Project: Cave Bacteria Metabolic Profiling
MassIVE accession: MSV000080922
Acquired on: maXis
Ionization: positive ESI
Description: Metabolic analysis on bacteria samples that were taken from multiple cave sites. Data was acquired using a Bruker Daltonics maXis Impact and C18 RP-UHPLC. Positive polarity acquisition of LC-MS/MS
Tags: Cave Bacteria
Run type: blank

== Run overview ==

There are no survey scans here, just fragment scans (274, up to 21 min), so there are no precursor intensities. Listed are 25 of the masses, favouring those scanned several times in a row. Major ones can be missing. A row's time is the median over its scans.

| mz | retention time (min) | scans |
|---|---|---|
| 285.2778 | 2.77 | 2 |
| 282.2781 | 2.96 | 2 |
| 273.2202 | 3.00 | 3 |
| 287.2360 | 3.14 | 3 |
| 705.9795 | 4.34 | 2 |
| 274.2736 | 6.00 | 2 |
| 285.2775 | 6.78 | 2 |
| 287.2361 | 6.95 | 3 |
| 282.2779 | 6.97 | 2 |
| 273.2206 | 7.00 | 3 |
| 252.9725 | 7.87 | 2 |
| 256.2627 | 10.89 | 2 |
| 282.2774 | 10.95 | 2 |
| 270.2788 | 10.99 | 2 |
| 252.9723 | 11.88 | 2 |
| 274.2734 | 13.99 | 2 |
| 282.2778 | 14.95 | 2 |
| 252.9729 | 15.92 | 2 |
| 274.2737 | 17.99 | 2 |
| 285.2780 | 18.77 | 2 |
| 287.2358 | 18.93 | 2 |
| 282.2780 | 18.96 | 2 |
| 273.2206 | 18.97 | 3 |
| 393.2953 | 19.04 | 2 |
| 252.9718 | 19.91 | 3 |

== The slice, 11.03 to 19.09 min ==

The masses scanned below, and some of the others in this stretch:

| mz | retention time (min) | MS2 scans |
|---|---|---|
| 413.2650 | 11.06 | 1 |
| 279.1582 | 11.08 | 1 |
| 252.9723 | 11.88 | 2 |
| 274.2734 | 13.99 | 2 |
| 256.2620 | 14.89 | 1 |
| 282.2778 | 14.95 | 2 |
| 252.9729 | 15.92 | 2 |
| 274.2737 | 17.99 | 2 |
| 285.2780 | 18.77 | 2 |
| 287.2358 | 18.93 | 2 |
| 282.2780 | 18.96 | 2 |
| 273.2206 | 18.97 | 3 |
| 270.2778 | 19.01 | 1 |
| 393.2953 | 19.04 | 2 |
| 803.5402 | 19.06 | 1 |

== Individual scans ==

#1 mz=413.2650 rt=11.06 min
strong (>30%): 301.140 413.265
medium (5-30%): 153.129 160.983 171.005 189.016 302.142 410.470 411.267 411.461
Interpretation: Tentative composition C24H38NaO4+.

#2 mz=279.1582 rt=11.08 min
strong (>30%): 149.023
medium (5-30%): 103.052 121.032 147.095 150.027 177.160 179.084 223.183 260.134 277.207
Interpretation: Tentative composition C16H23O4+. Likely class: Benzene and substituted derivatives.
Fragment ions:
- 179.084 C14H11+
- 149.023 C8H5O3+

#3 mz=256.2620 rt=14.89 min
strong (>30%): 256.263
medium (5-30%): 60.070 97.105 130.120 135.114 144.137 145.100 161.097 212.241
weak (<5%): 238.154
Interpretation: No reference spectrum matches. No confident formula.

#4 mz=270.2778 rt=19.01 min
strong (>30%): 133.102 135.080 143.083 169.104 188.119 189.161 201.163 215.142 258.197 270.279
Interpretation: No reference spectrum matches. No confident formula.

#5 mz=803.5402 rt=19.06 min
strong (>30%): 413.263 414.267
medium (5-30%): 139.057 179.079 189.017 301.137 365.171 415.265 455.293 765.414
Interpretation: Tentative composition C48H76NaO8+. Likely class: Steroids and steroid derivatives.
Fragment ions:
- 413.263 C24H38NaO4+

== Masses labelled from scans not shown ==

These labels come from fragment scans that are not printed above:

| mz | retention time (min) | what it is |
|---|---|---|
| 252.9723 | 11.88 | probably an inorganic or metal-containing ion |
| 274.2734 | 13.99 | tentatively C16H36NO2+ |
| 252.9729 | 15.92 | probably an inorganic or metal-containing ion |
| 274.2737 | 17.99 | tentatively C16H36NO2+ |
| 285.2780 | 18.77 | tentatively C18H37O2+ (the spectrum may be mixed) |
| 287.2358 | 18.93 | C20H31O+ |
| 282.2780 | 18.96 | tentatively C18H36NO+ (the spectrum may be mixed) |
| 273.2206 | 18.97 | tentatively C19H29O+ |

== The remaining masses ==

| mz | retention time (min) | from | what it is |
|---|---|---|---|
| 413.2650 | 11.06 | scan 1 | tentatively C24H38NaO4+ |
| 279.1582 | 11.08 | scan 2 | tentatively C16H23O4+ |
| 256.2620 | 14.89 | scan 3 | unknown |
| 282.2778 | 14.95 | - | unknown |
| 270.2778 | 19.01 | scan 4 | unknown |
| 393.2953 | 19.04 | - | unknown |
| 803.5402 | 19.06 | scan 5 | tentatively C48H76NaO8+ |